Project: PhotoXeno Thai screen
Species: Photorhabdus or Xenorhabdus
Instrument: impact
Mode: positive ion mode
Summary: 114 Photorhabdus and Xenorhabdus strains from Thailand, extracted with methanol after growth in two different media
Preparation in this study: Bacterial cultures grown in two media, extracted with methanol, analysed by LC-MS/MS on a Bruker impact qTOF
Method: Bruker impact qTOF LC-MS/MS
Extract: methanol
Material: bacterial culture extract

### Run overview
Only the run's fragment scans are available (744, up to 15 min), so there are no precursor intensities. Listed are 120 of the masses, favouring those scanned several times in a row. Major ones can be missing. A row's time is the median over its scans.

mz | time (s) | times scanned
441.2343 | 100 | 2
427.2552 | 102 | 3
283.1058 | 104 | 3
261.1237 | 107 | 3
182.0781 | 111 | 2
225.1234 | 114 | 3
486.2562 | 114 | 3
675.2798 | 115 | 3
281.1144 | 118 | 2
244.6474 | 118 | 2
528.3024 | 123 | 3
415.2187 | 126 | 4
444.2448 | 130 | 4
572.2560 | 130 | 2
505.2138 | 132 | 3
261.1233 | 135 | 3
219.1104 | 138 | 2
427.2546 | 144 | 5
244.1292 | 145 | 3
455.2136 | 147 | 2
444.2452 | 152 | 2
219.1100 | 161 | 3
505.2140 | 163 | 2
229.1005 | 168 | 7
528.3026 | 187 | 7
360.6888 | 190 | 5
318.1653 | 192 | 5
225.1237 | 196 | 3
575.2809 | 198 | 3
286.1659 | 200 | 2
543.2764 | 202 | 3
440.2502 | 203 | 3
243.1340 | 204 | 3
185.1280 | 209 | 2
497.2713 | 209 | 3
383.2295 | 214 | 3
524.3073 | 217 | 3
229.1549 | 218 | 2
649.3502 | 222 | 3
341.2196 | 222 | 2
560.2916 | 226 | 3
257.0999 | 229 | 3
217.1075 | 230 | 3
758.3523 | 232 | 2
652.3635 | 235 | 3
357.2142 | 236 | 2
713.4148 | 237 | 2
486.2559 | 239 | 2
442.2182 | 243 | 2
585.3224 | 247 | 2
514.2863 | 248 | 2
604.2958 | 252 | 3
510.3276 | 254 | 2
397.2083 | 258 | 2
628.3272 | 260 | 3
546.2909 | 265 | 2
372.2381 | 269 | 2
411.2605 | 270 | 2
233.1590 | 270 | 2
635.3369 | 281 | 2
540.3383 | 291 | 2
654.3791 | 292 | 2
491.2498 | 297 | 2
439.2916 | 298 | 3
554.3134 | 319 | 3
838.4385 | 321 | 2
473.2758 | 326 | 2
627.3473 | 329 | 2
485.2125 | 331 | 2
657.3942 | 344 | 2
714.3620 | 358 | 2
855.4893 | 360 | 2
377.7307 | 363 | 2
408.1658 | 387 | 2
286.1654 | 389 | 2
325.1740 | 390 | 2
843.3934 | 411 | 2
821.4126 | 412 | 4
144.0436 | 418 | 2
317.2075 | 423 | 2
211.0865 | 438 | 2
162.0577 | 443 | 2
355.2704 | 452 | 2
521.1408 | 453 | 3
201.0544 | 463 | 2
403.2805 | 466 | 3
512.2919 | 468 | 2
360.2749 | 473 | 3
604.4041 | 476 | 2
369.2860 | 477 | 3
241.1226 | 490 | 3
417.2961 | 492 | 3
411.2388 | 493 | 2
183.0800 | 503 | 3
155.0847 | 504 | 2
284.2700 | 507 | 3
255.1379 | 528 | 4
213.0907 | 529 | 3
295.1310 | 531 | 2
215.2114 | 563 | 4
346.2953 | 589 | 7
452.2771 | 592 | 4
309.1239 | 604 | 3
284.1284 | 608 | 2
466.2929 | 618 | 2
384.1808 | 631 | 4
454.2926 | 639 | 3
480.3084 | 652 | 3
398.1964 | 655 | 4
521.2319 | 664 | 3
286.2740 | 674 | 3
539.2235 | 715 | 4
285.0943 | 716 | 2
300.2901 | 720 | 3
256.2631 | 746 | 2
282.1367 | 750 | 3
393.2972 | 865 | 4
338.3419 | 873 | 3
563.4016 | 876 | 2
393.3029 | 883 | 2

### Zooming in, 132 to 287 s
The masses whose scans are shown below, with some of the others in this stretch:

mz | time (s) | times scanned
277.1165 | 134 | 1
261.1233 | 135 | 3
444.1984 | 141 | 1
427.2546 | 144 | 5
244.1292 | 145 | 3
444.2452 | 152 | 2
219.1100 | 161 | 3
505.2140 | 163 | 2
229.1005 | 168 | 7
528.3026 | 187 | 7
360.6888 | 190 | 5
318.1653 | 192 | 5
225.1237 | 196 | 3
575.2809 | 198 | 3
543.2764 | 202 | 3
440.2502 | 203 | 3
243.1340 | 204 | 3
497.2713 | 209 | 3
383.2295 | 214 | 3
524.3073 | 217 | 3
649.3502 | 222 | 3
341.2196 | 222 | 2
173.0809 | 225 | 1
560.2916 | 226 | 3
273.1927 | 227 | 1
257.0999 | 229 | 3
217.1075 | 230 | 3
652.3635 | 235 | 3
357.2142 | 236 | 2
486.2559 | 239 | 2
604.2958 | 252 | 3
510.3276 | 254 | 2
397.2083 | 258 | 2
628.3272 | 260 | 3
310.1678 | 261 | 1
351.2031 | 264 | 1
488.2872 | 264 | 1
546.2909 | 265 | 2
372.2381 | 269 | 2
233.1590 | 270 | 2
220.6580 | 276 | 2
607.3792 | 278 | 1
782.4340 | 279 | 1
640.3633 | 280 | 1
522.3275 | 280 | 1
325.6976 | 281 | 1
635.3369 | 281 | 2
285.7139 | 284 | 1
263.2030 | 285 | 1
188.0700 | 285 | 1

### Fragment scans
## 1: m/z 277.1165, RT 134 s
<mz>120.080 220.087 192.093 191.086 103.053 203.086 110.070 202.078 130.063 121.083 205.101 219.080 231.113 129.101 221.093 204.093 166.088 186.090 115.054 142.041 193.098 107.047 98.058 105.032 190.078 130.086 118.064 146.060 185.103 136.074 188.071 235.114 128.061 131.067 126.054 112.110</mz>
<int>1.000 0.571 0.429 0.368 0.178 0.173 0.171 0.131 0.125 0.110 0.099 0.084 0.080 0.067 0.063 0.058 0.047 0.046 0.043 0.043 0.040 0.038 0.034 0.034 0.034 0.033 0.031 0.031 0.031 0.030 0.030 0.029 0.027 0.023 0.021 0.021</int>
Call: Ion formula probably C14H17N2O4+. This scan alone may not settle the call. Much of the strong signal is not assigned to this ion.

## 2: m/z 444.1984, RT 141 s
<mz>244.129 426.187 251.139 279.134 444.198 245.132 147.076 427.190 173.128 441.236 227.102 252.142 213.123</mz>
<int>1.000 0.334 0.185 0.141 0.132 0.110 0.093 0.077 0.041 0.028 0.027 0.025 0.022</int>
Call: Losses from the precursor: H2O to 426.187. Formula candidates: C22H31NNaO7+ 0.38. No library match.

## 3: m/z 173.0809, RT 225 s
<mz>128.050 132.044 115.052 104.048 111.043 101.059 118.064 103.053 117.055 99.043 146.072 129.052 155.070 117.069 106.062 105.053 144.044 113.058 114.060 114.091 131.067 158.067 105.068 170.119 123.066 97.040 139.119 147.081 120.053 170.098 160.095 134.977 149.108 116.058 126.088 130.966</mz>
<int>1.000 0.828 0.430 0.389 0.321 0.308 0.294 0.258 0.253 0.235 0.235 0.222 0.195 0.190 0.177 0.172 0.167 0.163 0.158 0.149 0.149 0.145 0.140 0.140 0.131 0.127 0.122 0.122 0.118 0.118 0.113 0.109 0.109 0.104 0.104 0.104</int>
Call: Losses from the precursor: H2O to 155.070. The ion is C8H13O4+. This scan alone may not settle the call. Much of the strong signal is not assigned to this ion.

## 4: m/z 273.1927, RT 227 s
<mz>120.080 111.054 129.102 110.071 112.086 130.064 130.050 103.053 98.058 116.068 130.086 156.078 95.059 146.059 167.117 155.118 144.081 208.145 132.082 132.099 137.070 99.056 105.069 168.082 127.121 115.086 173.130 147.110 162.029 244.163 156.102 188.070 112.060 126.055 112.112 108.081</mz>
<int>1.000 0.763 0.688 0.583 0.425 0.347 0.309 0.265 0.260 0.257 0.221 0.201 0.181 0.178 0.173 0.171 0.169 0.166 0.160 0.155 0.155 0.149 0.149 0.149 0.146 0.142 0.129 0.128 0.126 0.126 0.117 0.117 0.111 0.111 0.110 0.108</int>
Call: Fragments with one fitting formula: 147.110 C6H15N2O2+, 127.121 C7H15N2+, 116.068 C5H10NO2+, 115.086 C5H11N2O+, 99.056 C4H7N2O+. Formula candidates: C17H25N2O+ 0.27. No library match.

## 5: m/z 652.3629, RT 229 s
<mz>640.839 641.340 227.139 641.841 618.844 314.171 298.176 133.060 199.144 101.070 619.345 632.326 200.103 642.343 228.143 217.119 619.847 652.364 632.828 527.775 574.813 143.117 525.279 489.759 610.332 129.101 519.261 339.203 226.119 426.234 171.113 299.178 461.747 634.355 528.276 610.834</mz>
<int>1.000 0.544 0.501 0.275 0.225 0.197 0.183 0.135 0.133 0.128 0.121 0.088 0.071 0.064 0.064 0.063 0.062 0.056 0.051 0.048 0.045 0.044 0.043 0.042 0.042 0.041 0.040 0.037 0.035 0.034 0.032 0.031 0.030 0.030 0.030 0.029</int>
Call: Fragments: 199.144 C10H19N2O2+, 143.117 C7H15N2O+, 133.060 C4H9N2O3+, 129.101 C6H13N2O+, 101.070 C4H9N2O+. Ion formula probably C30H50N7O9+. Much of the strong signal is not assigned to this ion.

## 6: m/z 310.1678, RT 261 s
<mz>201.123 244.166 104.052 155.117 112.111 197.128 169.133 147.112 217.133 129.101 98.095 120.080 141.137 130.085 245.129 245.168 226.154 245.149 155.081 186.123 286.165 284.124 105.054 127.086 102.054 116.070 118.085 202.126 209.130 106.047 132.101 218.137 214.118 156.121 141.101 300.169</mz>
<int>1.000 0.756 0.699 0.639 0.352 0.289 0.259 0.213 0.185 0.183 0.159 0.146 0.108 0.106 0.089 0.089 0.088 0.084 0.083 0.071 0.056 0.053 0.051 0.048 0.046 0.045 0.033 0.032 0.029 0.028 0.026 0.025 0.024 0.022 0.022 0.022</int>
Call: Fragments with one fitting formula: 141.137 C8H17N2+, 112.111 C7H14N+, 98.095 C6H12N+. No confident formula. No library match.

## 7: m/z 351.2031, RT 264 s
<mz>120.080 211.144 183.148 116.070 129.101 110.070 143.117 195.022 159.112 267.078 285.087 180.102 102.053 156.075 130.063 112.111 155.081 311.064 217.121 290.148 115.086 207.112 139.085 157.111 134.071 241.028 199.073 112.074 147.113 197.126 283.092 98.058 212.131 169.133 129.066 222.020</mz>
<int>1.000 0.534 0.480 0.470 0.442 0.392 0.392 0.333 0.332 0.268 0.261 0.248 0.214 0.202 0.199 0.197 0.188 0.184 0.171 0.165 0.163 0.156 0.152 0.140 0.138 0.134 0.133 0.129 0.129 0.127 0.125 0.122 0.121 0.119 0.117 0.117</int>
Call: Fragments with one fitting formula: 116.070 C5H10NO2+, 115.086 C5H11N2O+, 112.111 C7H14N+, 102.053 C4H8NO2+. Formula candidates: C22H27N2O2+ 0.31. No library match.

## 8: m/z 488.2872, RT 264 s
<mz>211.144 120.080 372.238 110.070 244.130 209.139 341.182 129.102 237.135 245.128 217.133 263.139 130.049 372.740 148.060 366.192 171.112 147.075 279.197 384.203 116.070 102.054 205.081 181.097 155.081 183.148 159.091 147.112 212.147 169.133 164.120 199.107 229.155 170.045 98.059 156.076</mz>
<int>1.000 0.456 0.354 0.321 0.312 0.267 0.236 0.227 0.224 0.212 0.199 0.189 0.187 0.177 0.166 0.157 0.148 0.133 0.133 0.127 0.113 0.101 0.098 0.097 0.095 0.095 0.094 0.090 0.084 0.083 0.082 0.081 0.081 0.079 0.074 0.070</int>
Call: Fragments with one fitting formula: 116.070 C5H10NO2+, 102.054 C4H8NO2+. No confident formula. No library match.

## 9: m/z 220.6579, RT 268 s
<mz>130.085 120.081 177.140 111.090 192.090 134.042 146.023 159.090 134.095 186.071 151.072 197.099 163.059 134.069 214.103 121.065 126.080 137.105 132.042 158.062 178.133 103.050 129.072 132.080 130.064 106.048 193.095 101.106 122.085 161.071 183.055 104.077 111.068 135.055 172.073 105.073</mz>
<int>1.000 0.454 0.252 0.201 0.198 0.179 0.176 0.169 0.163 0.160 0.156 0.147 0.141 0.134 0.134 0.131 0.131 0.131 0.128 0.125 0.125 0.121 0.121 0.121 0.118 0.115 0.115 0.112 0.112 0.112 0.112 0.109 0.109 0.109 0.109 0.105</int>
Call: No confident formula. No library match.

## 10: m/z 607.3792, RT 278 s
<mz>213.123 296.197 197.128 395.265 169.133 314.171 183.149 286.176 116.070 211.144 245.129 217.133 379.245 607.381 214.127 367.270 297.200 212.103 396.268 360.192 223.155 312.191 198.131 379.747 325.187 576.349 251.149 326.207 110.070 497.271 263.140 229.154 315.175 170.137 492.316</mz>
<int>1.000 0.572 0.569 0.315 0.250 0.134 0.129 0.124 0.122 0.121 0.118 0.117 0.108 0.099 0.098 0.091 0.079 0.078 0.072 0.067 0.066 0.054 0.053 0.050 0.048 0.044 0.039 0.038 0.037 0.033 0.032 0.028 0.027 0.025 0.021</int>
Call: Assigned ions: 213.123 C10H17N2O3+, 197.128 C10H17N2O2+, 169.133 C9H17N2O+. [M+H]+ of C30H50N6O7; a weak lead is CC(C)C(NC(=O)C1CCCN1)C(=O)NC(C(=O)NC(C(=O)N1CCCC1C(=O)N1CCCC1C(=O)O)C(C)C)C(C)C or something close to it. (p = 0.61) Class: Polypeptides.

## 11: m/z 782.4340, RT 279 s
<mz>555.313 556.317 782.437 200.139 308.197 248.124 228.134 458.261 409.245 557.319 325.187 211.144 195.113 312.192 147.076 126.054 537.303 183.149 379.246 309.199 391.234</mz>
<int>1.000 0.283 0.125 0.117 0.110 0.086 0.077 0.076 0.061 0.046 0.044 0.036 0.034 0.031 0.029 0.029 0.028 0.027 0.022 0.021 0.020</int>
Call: [M+H]+ of C35H59N9O11; a weak lead is CCC(C)C(NC(=O)C(N)CC(N)=O)C(=O)N1CCCC1C(=O)N1CCCC1C(=O)NC(CC(C)C)C(=O)NC(C(=O)NC(CCC(N)=O)C(=O)O)C(C)O or something close to it. (p = 0.52).
Candidates for C35H59N9O11 [M+H]+, with the chance of each:
  CCC(C)C(NC(=O)C(N)CC(N)=O)C(=O)N1CCCC1C(=O)N1CCCC1C(=O)NC(CC(C)C)C(=O)NC(C(=O)NC(CCC(N)=O)C(=O)O)C(C)O (26%)
  none of these (74%)

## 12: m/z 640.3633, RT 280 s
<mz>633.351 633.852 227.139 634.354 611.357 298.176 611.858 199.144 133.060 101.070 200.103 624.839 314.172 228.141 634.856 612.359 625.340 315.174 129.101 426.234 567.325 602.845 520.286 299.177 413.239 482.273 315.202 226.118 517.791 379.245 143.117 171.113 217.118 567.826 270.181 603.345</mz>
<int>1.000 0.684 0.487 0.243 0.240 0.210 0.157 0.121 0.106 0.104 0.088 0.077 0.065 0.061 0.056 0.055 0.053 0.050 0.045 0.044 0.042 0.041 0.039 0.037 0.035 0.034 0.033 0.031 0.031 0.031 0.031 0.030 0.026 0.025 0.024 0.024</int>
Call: Ion formula probably C29H50N7O9+. This scan alone may not settle the call. Much of the strong signal is not assigned to this ion.

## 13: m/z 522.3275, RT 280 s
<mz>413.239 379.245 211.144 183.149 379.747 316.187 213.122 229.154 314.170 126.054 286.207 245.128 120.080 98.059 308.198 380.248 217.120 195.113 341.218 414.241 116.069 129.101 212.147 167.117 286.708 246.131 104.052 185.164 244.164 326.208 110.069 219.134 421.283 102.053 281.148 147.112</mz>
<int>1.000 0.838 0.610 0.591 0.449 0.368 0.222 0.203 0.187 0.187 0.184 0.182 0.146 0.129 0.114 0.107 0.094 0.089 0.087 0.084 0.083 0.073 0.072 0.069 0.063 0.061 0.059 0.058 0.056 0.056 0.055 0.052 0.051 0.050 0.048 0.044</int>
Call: Ion formula probably C26H44N5O6+. This ion alone may not settle the call. (p = 0.52)

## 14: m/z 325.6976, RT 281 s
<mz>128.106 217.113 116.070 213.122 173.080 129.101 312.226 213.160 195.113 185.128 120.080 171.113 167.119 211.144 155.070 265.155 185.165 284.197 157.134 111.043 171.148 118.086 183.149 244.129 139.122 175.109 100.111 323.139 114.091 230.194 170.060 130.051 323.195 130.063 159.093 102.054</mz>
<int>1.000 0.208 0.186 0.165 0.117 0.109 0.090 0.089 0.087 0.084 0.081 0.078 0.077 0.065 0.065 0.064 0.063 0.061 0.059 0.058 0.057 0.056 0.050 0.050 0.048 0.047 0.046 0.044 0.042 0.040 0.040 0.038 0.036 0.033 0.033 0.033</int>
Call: Fragments with one fitting formula: 118.086 C5H12NO2+, 116.070 C5H10NO2+. No confident formula. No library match.

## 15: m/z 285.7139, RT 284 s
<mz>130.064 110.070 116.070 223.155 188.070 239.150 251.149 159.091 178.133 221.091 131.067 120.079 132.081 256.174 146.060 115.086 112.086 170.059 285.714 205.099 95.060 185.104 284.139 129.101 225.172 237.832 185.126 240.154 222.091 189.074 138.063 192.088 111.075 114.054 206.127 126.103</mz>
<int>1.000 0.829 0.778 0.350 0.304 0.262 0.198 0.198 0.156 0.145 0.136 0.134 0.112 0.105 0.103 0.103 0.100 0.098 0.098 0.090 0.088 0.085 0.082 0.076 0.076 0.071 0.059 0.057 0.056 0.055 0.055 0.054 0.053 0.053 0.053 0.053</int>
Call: No confident formula. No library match.

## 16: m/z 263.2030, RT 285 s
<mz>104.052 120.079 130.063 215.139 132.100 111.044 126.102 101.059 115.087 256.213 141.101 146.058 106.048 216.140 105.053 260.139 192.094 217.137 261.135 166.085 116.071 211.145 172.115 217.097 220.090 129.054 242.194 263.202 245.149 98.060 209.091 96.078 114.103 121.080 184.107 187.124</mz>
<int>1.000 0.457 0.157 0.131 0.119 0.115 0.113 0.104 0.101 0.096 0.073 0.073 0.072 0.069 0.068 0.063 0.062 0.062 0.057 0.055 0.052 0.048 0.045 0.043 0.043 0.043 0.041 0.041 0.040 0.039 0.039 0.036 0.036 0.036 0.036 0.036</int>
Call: Fragments with one fitting formula: 106.048 C3H8NO3+. No confident formula. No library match.

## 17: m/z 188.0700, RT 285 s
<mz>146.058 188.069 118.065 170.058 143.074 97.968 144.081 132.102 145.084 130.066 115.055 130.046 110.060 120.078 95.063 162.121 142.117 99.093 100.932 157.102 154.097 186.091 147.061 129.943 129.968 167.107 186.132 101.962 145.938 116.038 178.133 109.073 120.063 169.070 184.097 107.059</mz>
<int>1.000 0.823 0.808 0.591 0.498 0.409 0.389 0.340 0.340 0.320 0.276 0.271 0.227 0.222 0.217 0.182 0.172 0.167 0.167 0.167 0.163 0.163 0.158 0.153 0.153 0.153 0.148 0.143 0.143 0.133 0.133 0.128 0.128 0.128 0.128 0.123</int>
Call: Losses from the precursor: H2O to 170.058, C2H2O to 146.058, CO2 to 144.081. Fragments: 170.058 C11H8NO+, 146.058 C9H8NO+, 144.081 C10H10N+, 118.065 C8H8N+. The ion is C11H10NO2+.

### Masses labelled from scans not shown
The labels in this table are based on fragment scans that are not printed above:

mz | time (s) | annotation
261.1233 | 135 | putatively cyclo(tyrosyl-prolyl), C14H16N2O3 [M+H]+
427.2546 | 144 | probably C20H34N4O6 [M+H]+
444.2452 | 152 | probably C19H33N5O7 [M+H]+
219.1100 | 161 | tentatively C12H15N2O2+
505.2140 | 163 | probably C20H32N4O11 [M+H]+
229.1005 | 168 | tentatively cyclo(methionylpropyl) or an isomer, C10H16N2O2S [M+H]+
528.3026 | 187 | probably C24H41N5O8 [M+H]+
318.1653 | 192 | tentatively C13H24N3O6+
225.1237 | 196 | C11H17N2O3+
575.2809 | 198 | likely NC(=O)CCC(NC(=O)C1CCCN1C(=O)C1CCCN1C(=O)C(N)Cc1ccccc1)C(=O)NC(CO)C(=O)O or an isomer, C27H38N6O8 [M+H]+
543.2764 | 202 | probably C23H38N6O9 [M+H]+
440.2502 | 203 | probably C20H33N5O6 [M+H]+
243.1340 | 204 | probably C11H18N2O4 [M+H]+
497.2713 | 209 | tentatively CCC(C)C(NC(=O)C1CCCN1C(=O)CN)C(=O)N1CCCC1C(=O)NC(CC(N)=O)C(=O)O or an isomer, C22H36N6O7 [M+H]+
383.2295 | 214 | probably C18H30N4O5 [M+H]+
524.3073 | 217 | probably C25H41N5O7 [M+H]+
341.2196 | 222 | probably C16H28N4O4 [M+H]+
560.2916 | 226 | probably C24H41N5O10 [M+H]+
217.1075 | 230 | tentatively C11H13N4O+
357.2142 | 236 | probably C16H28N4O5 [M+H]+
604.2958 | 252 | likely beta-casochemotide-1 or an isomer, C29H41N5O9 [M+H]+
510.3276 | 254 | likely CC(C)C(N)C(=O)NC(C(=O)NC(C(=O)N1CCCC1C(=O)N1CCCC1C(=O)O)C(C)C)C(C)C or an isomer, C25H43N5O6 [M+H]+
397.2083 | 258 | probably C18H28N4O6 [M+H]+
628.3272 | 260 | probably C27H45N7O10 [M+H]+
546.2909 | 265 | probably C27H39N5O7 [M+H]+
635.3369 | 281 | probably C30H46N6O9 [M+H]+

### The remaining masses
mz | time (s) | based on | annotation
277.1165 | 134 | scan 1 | tentatively C14H17N2O4+ (the spectrum may be mixed)
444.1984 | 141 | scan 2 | no label
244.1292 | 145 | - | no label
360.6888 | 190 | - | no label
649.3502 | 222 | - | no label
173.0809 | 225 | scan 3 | probably C8H13O4+ (the spectrum may be mixed)
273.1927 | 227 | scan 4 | no label
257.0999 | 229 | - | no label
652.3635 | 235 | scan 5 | tentatively C30H50N7O9+ (the spectrum may be mixed)
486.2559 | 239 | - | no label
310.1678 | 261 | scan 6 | no label
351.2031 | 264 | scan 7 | no label
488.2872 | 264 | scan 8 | no label
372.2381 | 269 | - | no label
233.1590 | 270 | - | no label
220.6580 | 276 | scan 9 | no label
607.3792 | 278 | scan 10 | tentatively CC(C)C(NC(=O)C1CCCN1)C(=O)NC(C(=O)NC(C(=O)N1CCCC1C(=O)N1CCCC1C(=O)O)C(C)C)C(C)C or an isomer, C30H50N6O7 [M+H]+
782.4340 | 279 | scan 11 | tentatively CCC(C)C(NC(=O)C(N)CC(N)=O)C(=O)N1CCCC1C(=O)N1CCCC1C(=O)NC(CC(C)C)C(=O)NC(C(=O)NC(CCC(N)=O)C(=O)O)C(C)O or an isomer, C35H59N9O11 [M+H]+
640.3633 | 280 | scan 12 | tentatively C29H50N7O9+ (the spectrum may be mixed)
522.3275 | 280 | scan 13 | tentatively C26H44N5O6+
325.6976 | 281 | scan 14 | no label
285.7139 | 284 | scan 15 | no label
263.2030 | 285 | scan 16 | no label
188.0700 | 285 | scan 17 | probably C11H10NO2+